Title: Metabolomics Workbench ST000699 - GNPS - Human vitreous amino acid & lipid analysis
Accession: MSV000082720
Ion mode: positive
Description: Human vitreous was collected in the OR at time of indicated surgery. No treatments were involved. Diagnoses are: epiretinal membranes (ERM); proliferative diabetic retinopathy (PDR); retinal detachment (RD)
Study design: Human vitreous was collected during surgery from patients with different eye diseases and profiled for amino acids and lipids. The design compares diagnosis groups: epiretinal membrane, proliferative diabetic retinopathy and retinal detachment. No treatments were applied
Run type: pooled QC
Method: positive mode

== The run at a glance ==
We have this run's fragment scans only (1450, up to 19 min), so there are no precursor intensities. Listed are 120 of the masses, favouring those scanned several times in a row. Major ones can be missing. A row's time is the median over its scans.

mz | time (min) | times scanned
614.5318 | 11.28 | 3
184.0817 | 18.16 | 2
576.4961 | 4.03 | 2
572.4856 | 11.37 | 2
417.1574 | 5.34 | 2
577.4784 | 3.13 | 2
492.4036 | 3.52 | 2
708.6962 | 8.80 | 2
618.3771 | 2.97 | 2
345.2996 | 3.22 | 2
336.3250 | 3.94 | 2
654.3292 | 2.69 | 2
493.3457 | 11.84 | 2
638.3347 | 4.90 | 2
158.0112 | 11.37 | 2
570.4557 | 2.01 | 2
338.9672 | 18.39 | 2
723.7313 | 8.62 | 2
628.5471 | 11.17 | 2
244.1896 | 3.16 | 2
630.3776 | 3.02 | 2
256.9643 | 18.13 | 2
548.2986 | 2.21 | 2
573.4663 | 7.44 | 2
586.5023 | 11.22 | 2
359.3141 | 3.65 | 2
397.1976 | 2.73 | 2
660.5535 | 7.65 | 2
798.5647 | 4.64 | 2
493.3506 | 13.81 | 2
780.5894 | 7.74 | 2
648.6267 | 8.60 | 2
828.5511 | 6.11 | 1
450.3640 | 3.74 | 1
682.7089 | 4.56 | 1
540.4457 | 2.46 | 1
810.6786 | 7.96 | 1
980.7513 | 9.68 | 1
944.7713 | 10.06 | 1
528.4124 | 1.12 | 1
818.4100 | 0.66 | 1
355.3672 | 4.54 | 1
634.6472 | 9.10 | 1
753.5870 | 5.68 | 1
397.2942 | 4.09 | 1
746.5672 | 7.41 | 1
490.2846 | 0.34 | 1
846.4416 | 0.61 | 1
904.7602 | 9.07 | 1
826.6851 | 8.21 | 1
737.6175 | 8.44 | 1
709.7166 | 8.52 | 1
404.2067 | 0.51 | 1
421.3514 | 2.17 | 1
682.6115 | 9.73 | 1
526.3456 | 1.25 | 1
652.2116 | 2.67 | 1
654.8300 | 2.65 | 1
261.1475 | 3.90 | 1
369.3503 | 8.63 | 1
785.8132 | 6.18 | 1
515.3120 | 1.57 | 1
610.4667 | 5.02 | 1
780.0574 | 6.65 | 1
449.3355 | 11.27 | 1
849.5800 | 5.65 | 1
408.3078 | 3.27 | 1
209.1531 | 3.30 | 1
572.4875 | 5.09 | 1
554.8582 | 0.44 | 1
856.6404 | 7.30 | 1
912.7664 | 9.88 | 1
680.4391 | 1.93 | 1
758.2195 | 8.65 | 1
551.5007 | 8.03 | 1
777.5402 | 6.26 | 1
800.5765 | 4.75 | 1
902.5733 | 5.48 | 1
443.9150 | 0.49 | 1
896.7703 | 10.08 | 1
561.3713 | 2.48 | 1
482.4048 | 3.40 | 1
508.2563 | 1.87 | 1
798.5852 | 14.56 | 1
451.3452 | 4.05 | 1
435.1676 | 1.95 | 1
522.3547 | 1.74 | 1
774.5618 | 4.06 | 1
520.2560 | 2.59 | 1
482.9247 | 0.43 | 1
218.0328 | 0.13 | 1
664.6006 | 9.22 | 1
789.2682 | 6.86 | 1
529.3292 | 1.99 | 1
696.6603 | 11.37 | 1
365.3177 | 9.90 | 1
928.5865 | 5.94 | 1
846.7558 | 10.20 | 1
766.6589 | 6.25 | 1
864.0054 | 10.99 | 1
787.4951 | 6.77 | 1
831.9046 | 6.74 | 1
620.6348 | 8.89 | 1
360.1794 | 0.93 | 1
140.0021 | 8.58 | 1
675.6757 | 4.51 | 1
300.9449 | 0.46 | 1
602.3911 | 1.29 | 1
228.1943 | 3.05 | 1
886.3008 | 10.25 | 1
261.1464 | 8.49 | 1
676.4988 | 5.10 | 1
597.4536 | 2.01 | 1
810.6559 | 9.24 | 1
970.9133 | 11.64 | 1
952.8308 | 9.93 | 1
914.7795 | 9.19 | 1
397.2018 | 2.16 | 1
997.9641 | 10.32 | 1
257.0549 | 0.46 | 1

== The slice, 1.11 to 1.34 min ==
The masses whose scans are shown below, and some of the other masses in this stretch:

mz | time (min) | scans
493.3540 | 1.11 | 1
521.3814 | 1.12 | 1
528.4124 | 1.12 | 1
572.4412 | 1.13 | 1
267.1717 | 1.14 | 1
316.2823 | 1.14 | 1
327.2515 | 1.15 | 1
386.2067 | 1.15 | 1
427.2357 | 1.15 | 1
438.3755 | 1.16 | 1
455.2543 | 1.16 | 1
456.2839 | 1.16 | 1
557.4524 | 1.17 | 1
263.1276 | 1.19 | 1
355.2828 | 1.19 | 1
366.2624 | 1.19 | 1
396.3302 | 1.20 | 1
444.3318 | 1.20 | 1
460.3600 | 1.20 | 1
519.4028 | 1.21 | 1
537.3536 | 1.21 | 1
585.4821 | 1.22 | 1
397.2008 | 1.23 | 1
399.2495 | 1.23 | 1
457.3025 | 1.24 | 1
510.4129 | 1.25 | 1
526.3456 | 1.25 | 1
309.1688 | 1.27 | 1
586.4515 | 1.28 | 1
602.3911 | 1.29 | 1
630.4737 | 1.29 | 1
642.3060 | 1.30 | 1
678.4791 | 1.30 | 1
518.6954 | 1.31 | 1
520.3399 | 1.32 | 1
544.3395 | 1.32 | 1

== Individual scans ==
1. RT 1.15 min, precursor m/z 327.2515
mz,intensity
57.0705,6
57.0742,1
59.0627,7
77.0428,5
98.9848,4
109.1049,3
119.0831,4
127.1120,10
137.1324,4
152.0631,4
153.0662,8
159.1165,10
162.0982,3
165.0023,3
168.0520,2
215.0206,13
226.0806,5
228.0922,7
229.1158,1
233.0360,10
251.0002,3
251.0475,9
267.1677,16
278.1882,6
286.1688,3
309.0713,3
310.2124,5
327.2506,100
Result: Composition C19H35O4+; not identified further. Possibly formed in the source.

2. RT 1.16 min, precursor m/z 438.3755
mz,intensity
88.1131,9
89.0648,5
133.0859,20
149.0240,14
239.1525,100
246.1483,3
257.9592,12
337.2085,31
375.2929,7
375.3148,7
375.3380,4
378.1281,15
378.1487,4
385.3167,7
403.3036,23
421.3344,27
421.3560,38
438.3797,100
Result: Best ion formula, uncertain: C23H52NO6+. A better scan would help confirm this.

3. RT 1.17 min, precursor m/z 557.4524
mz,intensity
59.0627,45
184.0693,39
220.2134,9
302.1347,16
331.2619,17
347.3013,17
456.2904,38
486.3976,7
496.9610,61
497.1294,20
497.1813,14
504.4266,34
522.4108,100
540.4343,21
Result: Composition C31H61N2O6+; not identified further. This ion alone may not settle the call.

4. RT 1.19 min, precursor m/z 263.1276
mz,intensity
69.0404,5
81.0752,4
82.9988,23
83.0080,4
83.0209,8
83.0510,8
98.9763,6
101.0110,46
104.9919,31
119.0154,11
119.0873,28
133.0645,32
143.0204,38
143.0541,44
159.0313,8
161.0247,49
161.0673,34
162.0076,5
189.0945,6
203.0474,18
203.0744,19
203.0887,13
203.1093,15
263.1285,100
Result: Best ion formula, uncertain: C15H19O4+. The call may need more than this one scan. Some main peaks are unassigned, so the spectrum may be mixed.

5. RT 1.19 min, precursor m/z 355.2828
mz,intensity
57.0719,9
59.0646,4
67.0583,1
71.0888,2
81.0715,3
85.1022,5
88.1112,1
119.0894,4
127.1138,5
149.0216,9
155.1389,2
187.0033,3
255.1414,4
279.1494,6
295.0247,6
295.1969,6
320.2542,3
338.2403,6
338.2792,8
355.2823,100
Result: Best ion formula, uncertain: C21H39O4+. The call may need more than this one scan.

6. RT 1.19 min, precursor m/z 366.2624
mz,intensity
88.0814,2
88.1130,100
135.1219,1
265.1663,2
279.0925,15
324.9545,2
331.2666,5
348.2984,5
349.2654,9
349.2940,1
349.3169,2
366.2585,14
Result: Low-mass fragments fit 88.1130 C5H14N+. Formula candidates: C21H36NO4+ 0.26. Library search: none.

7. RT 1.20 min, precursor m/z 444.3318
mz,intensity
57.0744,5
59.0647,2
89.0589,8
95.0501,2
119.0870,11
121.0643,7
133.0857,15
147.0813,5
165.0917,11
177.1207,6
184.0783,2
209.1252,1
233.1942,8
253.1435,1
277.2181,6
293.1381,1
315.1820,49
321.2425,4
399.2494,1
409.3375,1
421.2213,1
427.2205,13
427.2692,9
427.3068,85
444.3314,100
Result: Mass differences fit NH3 to 427.3068. Assigned ions: 427.3068 C24H43O6+, 315.1820 C16H27O6+. Likely CC(C)(C)CC(C)(C)c1ccc(OCCOCCOCCOCCOCCO)cc1 (C24H42O6, [M+NH4]+). Likely class: Benzene and substituted derivatives.
Possible structures for C24H42O6 [M+NH4]+ (probability):
0.74 CC(C)(C)CC(C)(C)c1ccc(OCCOCCOCCOCCOCCO)cc1
0.26 other

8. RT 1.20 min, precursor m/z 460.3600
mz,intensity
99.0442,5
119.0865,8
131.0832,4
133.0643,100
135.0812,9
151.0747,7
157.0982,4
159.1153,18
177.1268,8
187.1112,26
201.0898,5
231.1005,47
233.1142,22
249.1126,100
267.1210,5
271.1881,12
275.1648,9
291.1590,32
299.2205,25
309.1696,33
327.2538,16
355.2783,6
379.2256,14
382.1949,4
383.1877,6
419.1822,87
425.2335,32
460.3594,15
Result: Best ion formula, uncertain: C25H50NO6+. A better scan would help confirm this.

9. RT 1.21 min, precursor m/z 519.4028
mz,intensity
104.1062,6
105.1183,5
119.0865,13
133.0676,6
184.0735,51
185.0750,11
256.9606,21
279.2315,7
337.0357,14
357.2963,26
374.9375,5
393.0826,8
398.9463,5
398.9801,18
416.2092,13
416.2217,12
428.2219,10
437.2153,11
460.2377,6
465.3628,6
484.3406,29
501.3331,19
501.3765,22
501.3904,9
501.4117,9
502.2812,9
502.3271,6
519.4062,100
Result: Mass differences fit H2O to 501.3904. Low-mass fragments fit 119.0865 C9H11+, 104.1062 C5H14NO+. No confident formula. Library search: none.

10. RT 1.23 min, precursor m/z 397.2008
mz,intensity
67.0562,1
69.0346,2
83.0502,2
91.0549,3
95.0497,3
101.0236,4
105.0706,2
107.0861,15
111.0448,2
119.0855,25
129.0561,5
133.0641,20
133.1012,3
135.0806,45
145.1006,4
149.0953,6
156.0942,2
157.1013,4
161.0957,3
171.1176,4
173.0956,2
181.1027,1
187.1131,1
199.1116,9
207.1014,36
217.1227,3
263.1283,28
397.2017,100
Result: Best ion formula, uncertain: C24H29O5+.
Possible structures for C24H30O6 [M+H-H2O]+ (probability):
0.10 Dimethyldibenzylidene sorbitol, Cc1ccc(C2OC3COC(c4ccc(C)c(C)c4)OC3C(C(O)CO)O2)cc1C
0.03 Cc1cc(C)cc(C2OC3COC(c4cc(C)cc(C)c4)OC3C(C(O)CO)O2)c1
0.87 other

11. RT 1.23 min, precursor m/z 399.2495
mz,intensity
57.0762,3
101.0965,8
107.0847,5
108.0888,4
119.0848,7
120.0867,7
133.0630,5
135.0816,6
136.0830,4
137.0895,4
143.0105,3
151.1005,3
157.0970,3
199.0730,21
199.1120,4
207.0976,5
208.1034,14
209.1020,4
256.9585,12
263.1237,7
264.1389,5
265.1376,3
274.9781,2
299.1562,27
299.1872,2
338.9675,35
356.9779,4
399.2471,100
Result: Assigned ions: 199.0730 C6H16O5P+, 119.0848 C9H11+, 101.0965 C6H13O+. Best ion formula, uncertain: C18H40O7P+.

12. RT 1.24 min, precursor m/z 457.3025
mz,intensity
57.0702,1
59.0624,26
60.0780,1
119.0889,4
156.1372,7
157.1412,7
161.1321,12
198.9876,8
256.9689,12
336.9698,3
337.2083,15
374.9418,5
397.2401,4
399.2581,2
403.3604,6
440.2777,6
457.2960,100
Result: Mass differences fit NH3 to 440.2777. Low-mass fragments fit 161.1321 C12H17+. No confident formula. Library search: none.

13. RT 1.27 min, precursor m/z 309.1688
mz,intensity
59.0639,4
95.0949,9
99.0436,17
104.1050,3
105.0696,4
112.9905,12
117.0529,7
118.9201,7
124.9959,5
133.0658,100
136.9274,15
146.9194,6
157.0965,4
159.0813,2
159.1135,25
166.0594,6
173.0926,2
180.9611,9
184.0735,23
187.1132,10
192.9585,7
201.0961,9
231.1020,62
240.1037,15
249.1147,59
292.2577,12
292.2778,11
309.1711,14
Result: Best ion formula, uncertain: C17H25O5+. A better scan would help confirm this.

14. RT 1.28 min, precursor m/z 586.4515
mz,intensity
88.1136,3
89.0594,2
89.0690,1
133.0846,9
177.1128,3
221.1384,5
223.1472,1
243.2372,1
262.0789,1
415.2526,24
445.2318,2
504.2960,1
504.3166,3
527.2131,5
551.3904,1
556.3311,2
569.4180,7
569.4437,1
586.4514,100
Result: Best ion formula, uncertain: C29H64NO10+. The call may need more than this one scan.
Possible structures for C29H60O10 [M+NH4]+ (probability):
0.15 CCOC(C)COC(C)COC(C)COC(C)COC(C)COC(C)COC(C)COC(C)COC(C)CO
0.09 CCOCC(C)OCC(C)OCC(C)OCC(C)OCC(C)OCC(C)OCC(C)OCC(C)OCC(C)O
0.76 other

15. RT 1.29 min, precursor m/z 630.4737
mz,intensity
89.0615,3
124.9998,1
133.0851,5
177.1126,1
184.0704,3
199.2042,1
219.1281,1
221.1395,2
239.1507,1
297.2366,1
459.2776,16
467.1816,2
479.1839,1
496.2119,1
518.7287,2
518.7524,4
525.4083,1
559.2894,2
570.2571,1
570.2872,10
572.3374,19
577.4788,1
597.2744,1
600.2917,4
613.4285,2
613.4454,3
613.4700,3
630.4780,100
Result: Mass differences fit NH3 to 613.4454. Best ion formula, uncertain: C31H68NO11+. A better scan would help confirm this.

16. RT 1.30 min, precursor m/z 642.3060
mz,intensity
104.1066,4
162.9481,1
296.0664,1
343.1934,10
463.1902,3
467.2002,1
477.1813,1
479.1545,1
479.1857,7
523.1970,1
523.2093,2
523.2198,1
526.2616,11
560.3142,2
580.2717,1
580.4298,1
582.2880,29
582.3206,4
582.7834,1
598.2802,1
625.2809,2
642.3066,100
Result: Mass differences fit C2H4O2 to 582.2880. Best ion formula, uncertain: C38H44NO8+. This ion alone may not settle the call.

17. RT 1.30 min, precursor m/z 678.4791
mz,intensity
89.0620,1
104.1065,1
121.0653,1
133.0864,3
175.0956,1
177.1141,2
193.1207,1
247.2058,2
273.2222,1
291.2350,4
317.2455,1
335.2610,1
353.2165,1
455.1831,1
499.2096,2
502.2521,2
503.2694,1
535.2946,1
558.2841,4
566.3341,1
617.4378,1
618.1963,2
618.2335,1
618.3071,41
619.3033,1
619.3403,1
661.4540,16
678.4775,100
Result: Mass differences fit NH3 to 661.4540. Composition C35H68NO11+; not identified further.

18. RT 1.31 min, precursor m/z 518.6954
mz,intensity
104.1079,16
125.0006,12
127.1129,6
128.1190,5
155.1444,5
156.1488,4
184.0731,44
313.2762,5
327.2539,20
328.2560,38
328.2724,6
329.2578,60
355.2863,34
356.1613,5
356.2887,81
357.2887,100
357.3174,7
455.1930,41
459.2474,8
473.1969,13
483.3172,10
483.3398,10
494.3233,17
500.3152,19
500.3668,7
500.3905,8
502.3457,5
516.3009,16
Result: Low-mass fragments fit 127.1129 C8H15O+, 104.1079 C5H14NO+. No confident formula. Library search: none.

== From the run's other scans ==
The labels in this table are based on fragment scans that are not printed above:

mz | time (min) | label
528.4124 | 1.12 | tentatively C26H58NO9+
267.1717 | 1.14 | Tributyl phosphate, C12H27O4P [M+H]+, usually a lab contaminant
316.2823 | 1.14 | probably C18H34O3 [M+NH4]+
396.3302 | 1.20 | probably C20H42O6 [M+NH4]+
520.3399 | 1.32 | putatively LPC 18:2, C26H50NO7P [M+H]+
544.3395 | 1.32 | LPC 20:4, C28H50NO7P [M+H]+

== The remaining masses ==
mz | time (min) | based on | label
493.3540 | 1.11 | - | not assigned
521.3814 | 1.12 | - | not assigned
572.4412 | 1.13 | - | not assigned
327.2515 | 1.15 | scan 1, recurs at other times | probably C19H35O4+ (perhaps background, or a peak's tail)
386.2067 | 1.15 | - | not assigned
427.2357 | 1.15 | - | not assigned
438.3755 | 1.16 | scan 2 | tentatively C23H52NO6+
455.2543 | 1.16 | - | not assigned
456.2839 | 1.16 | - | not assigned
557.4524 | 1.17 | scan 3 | probably C31H61N2O6+
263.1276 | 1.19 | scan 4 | tentatively C15H19O4+ (the spectrum may be mixed)
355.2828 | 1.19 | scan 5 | tentatively C21H39O4+
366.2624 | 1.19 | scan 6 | not assigned
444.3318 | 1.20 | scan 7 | likely CC(C)(C)CC(C)(C)c1ccc(OCCOCCOCCOCCOCCO)cc1, C24H42O6 [M+NH4]+, usually a lab contaminant
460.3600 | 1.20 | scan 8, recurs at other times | tentatively C25H50NO6+ (perhaps background, or a peak's tail)
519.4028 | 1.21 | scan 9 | not assigned
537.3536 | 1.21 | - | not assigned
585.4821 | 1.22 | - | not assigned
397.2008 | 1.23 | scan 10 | tentatively C24H29O5+
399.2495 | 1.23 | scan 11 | tentatively C18H40O7P+
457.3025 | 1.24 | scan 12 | not assigned
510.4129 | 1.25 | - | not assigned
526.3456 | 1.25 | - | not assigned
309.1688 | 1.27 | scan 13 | tentatively C17H25O5+
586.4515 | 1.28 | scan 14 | tentatively C29H64NO10+
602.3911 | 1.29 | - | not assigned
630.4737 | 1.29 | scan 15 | tentatively C31H68NO11+
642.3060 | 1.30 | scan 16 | tentatively C38H44NO8+
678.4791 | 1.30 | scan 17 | probably C35H68NO11+
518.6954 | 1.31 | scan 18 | not assigned